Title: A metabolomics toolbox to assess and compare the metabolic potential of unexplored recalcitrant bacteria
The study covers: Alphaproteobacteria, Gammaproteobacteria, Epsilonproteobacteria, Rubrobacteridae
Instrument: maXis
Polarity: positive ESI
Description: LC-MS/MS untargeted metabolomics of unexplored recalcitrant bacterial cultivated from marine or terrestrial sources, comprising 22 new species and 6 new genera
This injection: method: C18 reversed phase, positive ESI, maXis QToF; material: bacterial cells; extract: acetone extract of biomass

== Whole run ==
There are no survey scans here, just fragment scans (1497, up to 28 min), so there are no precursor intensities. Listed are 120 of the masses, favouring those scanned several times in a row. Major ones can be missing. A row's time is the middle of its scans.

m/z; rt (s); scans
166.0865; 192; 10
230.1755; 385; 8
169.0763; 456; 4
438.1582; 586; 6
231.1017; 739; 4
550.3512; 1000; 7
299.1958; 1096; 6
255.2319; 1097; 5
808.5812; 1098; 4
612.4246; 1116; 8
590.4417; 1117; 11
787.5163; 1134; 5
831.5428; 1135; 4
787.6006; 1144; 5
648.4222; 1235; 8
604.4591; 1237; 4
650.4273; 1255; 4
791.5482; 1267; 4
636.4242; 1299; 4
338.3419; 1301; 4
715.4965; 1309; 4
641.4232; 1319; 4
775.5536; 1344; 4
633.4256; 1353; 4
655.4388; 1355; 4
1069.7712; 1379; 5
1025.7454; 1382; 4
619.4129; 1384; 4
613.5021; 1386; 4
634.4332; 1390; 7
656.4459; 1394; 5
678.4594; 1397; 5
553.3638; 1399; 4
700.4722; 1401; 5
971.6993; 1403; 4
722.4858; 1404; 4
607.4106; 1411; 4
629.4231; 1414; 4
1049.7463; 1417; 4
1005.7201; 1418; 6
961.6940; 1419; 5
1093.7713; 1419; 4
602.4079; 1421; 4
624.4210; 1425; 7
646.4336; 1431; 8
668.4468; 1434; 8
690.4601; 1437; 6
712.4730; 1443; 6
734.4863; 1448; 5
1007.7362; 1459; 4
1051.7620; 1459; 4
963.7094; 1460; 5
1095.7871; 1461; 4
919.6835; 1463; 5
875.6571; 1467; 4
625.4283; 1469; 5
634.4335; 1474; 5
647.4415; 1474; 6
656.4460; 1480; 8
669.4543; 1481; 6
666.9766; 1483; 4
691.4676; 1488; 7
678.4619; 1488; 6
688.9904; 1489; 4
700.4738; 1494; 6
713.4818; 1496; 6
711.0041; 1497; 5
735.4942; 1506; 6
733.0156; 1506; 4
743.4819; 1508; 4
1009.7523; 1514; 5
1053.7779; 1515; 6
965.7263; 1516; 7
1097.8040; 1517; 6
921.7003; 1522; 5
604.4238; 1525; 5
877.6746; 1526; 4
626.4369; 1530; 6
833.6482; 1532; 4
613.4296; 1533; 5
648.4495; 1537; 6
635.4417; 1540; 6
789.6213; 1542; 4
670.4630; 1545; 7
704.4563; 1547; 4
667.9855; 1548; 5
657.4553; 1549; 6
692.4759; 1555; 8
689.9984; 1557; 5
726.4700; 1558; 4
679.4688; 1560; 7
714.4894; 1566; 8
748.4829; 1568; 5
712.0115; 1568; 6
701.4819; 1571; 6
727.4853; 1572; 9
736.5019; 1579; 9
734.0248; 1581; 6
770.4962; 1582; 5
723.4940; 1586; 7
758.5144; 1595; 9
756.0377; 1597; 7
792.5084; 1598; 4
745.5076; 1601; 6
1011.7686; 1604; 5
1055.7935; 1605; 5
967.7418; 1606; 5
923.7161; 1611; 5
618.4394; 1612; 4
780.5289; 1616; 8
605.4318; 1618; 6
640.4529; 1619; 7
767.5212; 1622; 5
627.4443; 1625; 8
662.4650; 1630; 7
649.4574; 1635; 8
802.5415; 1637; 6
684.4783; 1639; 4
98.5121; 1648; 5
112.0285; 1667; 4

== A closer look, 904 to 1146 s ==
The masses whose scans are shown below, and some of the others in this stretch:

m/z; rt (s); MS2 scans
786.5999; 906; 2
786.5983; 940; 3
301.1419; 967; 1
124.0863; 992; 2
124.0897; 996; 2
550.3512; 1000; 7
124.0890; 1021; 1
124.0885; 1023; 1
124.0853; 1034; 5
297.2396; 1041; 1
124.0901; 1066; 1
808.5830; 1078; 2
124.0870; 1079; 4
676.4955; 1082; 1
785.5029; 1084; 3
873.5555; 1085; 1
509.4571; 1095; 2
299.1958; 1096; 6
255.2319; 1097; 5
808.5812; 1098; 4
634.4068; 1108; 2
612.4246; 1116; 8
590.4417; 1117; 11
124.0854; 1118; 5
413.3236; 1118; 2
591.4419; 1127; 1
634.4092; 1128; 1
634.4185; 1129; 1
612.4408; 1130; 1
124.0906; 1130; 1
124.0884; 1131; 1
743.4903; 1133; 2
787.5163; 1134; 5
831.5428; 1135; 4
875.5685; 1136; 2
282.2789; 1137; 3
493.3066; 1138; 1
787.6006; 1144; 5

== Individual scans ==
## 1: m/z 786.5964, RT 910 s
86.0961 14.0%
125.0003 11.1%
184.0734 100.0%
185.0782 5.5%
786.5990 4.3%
Ion formula C44H85NO8P+; adduct and structure open. Class: Glycerophospholipids.
Peak formulas, by exact mass: 786.5990: C44H85NO8P+ (precursor); 184.0734: C5H15NO4P+; 125.0003: C2H6O4P+; 86.0961: C5H12N+

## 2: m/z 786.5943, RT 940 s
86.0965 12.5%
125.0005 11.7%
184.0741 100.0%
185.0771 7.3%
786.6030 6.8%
Ion formula C44H85NO8P+; adduct and structure open. Class: Glycerophospholipids.
Peak formulas, by exact mass: 786.6030: C44H85NO8P+ (precursor); 125.0005: C2H6O4P+; 86.0965: C5H12N+

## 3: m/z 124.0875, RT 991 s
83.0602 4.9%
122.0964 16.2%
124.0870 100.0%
Best ion formula, uncertain: C6H10N3+.

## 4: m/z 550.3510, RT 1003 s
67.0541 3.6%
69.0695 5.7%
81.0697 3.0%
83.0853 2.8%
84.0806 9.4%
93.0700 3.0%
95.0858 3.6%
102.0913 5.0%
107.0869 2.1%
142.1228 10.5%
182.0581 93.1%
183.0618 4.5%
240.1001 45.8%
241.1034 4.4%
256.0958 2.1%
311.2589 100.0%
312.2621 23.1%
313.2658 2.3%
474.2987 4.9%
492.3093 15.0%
Best ion formula, uncertain: C27H53NO8P+. Class: Glycerophospholipids.
Structure candidates for C27H52NO8P [M+H]+, most likely first: CCCCCCC=CCCCCCCCC(=O)OCC(O)COP(=O)(O)OCCNC(=O)CCCCC (0.10); other (0.90)
Peak formulas, by exact mass: 492.3093: C24H47NO7P+ loss of C3H6O; 474.2987: C24H45NO6P+ loss of C3H8O2; 311.2589: C19H35O3+; 182.0581: C5H13NO4P+; 142.1228: C8H16NO+; 102.0913: C5H12NO+; 84.0806: C5H10N+; 69.0695: C5H9+

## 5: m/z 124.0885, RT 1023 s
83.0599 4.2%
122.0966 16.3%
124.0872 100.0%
Best ion formula, uncertain: C6H10N3+.

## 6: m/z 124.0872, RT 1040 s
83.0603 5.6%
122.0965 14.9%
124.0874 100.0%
Best ion formula, uncertain: C6H10N3+. A better scan would help confirm this.

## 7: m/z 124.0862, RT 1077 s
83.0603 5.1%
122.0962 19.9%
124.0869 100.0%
Best ion formula, uncertain: C6H10N3+.

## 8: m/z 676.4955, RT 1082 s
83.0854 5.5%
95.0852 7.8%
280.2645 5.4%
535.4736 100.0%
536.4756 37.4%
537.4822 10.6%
Ion C36H71NO8P+, likely [M+H]+ of C36H70NO8P; structure open.
Peak formulas, by exact mass: 535.4736: C34H63O4+ loss of C2H8NO4P; 280.2645: C18H34NO+; 95.0852: C7H11+; 83.0854: C6H11+

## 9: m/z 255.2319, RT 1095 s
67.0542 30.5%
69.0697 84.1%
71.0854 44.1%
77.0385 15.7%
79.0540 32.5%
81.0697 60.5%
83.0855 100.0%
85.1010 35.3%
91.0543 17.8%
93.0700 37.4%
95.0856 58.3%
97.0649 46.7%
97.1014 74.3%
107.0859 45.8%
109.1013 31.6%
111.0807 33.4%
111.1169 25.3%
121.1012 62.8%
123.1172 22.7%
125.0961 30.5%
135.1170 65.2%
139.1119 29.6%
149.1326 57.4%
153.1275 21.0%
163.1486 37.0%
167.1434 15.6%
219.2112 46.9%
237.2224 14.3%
Ion formula C16H31O2+; adduct and structure open.
Peak formulas, by exact mass: 237.2224: C16H29O+ loss of H2O; 219.2112: C16H27+ loss of 2 H2O; 167.1434: C11H19O+ loss of C5H12O; 153.1275: C10H17O+ loss of C6H14O; 139.1119: C9H15O+ loss of C7H16O; 135.1170: C10H15+; 125.0961: C8H13O+ loss of C8H18O; 123.1172: C9H15+ loss of C7H16O2; 121.1012: C9H13+; 111.1169: C8H15+ loss of C8H16O2; 111.0807: C7H11O+ loss of C9H20O; 109.1013: C8H13+ loss of C8H18O2; 107.0859: C8H11+; 97.1014: C7H13+ loss of C9H18O2; 97.0649: C6H9O+ loss of C10H22O; 95.0856: C7H11+ loss of C9H20O2; 93.0700: C7H9+; 91.0543: C7H7+; 85.1010: C6H13+ loss of C10H18O2; 83.0855: C6H11+ loss of C10H20O2; 81.0697: C6H9+ loss of C10H22O2; 79.0540: C6H7+; 77.0385: C6H5+; 71.0854: C5H11+ loss of C11H20O2; 69.0697: C5H9+ loss of C11H22O2; 67.0542: C5H7+ loss of C11H24O2

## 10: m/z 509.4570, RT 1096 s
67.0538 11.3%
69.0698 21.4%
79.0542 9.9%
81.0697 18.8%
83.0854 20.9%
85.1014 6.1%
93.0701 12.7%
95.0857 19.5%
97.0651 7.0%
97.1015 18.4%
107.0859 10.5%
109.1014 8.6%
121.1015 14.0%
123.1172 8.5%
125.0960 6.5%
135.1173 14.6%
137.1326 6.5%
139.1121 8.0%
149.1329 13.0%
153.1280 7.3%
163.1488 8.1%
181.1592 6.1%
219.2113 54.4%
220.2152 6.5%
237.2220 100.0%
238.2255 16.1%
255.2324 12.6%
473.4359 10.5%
Ion formula C32H61O4+; adduct and structure open. Class: Fatty Acyls.
Peak formulas, by exact mass: 473.4359: C32H57O2+ loss of 2 H2O; 255.2324: C16H31O2+; 237.2220: C16H29O+; 219.2113: C16H27+; 181.1592: C12H21O+; 163.1488: C12H19+; 153.1280: C10H17O+; 149.1329: C11H17+; 139.1121: C9H15O+; 137.1326: C10H17+; 135.1173: C10H15+; 125.0960: C8H13O+; 123.1172: C9H15+; 121.1015: C9H13+; 109.1014: C8H13+; 107.0859: C8H11+; 97.1015: C7H13+; 97.0651: C6H9O+; 95.0857: C7H11+; 93.0701: C7H9+; 85.1014: C6H13+; 83.0854: C6H11+; 81.0697: C6H9+; 79.0542: C6H7+; 69.0698: C5H9+; 67.0538: C5H7+

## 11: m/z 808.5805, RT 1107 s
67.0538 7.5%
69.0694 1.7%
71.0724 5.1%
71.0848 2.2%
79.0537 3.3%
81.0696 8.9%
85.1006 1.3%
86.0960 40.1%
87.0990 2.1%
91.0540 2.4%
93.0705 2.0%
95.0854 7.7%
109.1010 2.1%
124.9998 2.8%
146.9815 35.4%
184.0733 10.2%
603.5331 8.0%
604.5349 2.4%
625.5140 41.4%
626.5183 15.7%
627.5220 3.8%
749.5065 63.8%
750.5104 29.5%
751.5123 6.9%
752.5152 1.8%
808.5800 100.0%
Ion formula C44H84NNaO8P+; adduct and structure open. Class: Glycerophospholipids.
Peak formulas, by exact mass: 808.5800: C44H84NNaO8P+ (precursor); 749.5065: C41H75NaO8P+ loss of C3H9N; 146.9815: C2H5NaO4P+; 95.0854: C7H11+; 86.0960: C5H12N+; 81.0696: C6H9+; 79.0537: C6H7+; 67.0538: C5H7+

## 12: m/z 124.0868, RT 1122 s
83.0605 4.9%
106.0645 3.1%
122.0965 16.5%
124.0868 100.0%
Best ion formula, uncertain: C6H10N3+.

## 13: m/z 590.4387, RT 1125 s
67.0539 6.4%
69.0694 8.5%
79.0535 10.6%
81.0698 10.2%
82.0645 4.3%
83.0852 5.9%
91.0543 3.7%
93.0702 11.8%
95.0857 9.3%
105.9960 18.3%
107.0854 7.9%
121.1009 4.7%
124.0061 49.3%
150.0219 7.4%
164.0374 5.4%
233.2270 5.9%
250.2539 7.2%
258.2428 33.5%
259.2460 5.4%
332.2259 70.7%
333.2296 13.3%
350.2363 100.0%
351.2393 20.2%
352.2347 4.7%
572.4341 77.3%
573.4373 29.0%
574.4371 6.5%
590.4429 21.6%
Best ion formula, uncertain: C32H64NO6S+.
Structure candidates, most likely first: CC(C)CCCCCCCCCC=CC(O)C(CS(=O)(=O)O)NC(=O)C(O)CCCCCCCCCCC(C)C as [M+H]+ (0.30); RIF-1, CC(C)CCCCCCCCCCC(O)C(=O)NC(CS(=O)(=O)O)C(O)CC(O)CCCCCCCCCC(C)C as [M+H-H2O]+ (0.15); CCCCCCCCCCCCC=CC(O)C(CS(=O)(=O)O)NC(=O)C(O)CCCCCCCCCCCCC as [M+H]+ (0.04); other (0.51)
Peak formulas, by exact mass: 590.4429: C32H64NO6S+ (precursor); 572.4341: C32H62NO5S+ loss of H2O; 350.2363: C17H36NO4S+; 332.2259: C17H34NO3S+; 258.2428: C15H32NO2+; 250.2539: C17H32N+; 233.2270: C17H29+; 164.0374: C5H10NO3S+; 150.0219: C4H8NO3S+; 124.0061: C2H6NO3S+; 121.1009: C9H13+; 107.0854: C8H11+; 105.9960: C2H4NO2S+; 95.0857: C7H11+; 93.0702: C7H9+; 83.0852: C6H11+; 82.0645: C5H8N+; 81.0698: C6H9+; 79.0535: C6H7+; 69.0694: C5H9+; 67.0539: C5H7+

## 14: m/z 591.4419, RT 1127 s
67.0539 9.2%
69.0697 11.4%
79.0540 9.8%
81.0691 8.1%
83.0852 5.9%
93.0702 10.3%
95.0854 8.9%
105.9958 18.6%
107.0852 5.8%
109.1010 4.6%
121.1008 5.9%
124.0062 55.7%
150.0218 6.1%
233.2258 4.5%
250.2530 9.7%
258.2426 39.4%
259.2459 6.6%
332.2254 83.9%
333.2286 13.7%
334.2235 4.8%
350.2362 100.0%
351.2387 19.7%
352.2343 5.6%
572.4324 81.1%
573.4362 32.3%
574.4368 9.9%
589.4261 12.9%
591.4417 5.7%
Small ions: 107.0852 C8H11+, 95.0854 C7H11+, 93.0702 C7H9+, 83.0852 C6H11+, 79.0540 C6H7+, 69.0697 C5H9+.

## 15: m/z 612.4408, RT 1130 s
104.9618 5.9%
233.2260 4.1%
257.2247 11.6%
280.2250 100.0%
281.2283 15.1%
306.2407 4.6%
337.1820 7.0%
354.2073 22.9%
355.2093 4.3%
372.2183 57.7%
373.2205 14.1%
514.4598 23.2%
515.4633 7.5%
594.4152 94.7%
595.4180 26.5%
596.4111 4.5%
Best formula C33H59N5O4 as [M+Na]+; not identified further.
Peak formulas, by exact mass: 596.4111: C32H55N5NaO4+ loss of CH4; 372.2183: C22H30NO4+; 337.1820: C14H26N4NaO4+; 233.2260: C17H29+

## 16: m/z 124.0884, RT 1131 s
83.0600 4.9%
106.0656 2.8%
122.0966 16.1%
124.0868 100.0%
Best ion formula, uncertain: C6H10N3+.

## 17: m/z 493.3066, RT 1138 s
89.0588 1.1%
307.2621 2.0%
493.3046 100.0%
Best ion formula, uncertain: C30H41N2O4+. A better scan would help confirm this.
Peak formulas, by exact mass: 493.3046: C30H41N2O4+ (precursor); 307.2621: C20H35O2+ loss of C10H6N2O2

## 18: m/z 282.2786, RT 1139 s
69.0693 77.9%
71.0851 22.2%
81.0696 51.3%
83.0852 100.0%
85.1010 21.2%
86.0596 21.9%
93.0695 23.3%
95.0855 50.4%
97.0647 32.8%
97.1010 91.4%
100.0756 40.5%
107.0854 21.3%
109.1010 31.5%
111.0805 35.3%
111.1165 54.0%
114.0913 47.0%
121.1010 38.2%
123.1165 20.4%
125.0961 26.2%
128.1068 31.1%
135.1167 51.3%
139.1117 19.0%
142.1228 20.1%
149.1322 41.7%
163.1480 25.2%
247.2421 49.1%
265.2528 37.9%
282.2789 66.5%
Ion C18H36NO+, likely [M+H]+ of C18H35NO; structure open. Class: Fatty Acyls.
Peak formulas, by exact mass: 282.2789: C18H36NO+ (precursor); 265.2528: C18H33O+ loss of NH3; 247.2421: C18H31+ loss of H2O + NH3; 149.1322: C11H17+; 142.1228: C8H16NO+ loss of C10H20; 139.1117: C9H15O+ loss of C9H21N; 135.1167: C10H15+; 128.1068: C7H14NO+ loss of C11H22; 125.0961: C8H13O+ loss of C10H23N; 123.1165: C9H15+ loss of C9H21NO; 121.1010: C9H13+; 114.0913: C6H12NO+ loss of C12H24; 111.1165: C8H15+ loss of C10H21NO; 111.0805: C7H11O+ loss of C11H25N; 109.1010: C8H13+ loss of C10H23NO; 107.0854: C8H11+; 100.0756: C5H10NO+ loss of C13H26; 97.1010: C7H13+ loss of C11H23NO; 97.0647: C6H9O+ loss of C12H27N; 95.0855: C7H11+ loss of C11H25NO; 93.0695: C7H9+; 86.0596: C4H8NO+ loss of C14H28; 85.1010: C6H13+ loss of C12H23NO; 83.0852: C6H11+ loss of C12H25NO; 81.0696: C6H9+; 71.0851: C5H11+; 69.0693: C5H9+

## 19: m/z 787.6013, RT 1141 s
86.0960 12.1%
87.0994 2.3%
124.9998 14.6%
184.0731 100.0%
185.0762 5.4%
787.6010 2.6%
Best ion formula, uncertain: C44H85NO8P+. The selected precursor is its M+1 isotope peak.

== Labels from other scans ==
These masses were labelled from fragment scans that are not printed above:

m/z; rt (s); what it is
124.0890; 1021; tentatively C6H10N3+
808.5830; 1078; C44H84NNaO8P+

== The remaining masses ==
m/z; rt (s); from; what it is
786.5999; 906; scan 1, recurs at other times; C44H85NO8P+ (perhaps background, or a peak's tail)
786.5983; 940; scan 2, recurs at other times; C44H85NO8P+ (perhaps background, or a peak's tail)
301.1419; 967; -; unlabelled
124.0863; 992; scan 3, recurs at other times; tentatively C6H10N3+ (perhaps background, or a peak's tail)
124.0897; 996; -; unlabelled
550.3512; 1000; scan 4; tentatively C27H53NO8P+
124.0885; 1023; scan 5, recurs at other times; tentatively C6H10N3+ (perhaps background, or a peak's tail)
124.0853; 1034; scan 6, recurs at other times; tentatively C6H10N3+ (perhaps background, or a peak's tail)
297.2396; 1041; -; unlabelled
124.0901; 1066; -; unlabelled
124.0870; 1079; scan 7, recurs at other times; tentatively C6H10N3+ (perhaps background, or a peak's tail)
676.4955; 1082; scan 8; probably C36H70NO8P [M+H]+
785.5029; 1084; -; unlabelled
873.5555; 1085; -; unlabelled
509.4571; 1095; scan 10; C32H61O4+
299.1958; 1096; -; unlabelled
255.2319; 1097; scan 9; C16H31O2+
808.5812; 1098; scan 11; C44H84NNaO8P+
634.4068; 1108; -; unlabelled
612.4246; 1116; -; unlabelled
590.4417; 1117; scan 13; tentatively C32H64NO6S+
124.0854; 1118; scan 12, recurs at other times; tentatively C6H10N3+ (perhaps background, or a peak's tail)
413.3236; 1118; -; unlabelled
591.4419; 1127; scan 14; unlabelled
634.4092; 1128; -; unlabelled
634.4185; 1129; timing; probably [M+2Na-H]+ of the molecule that gives 612.4408 (C33H59N5O4)
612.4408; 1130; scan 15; probably C33H59N5O4 [M+Na]+
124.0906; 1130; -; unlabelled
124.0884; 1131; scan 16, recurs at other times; tentatively C6H10N3+ (perhaps background, or a peak's tail)
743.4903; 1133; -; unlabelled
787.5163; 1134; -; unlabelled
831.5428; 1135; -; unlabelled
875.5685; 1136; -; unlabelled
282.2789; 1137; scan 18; probably C18H35NO [M+H]+
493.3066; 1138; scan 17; tentatively C30H41N2O4+
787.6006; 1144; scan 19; perhaps an isotope peak of C44H85NO8P+

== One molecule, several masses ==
- At 1130 s, 2 masses probably come from one molecule, C33H59N5O4: 612.4408 [M+Na]+ and 634.4185 [M+2Na-H]+.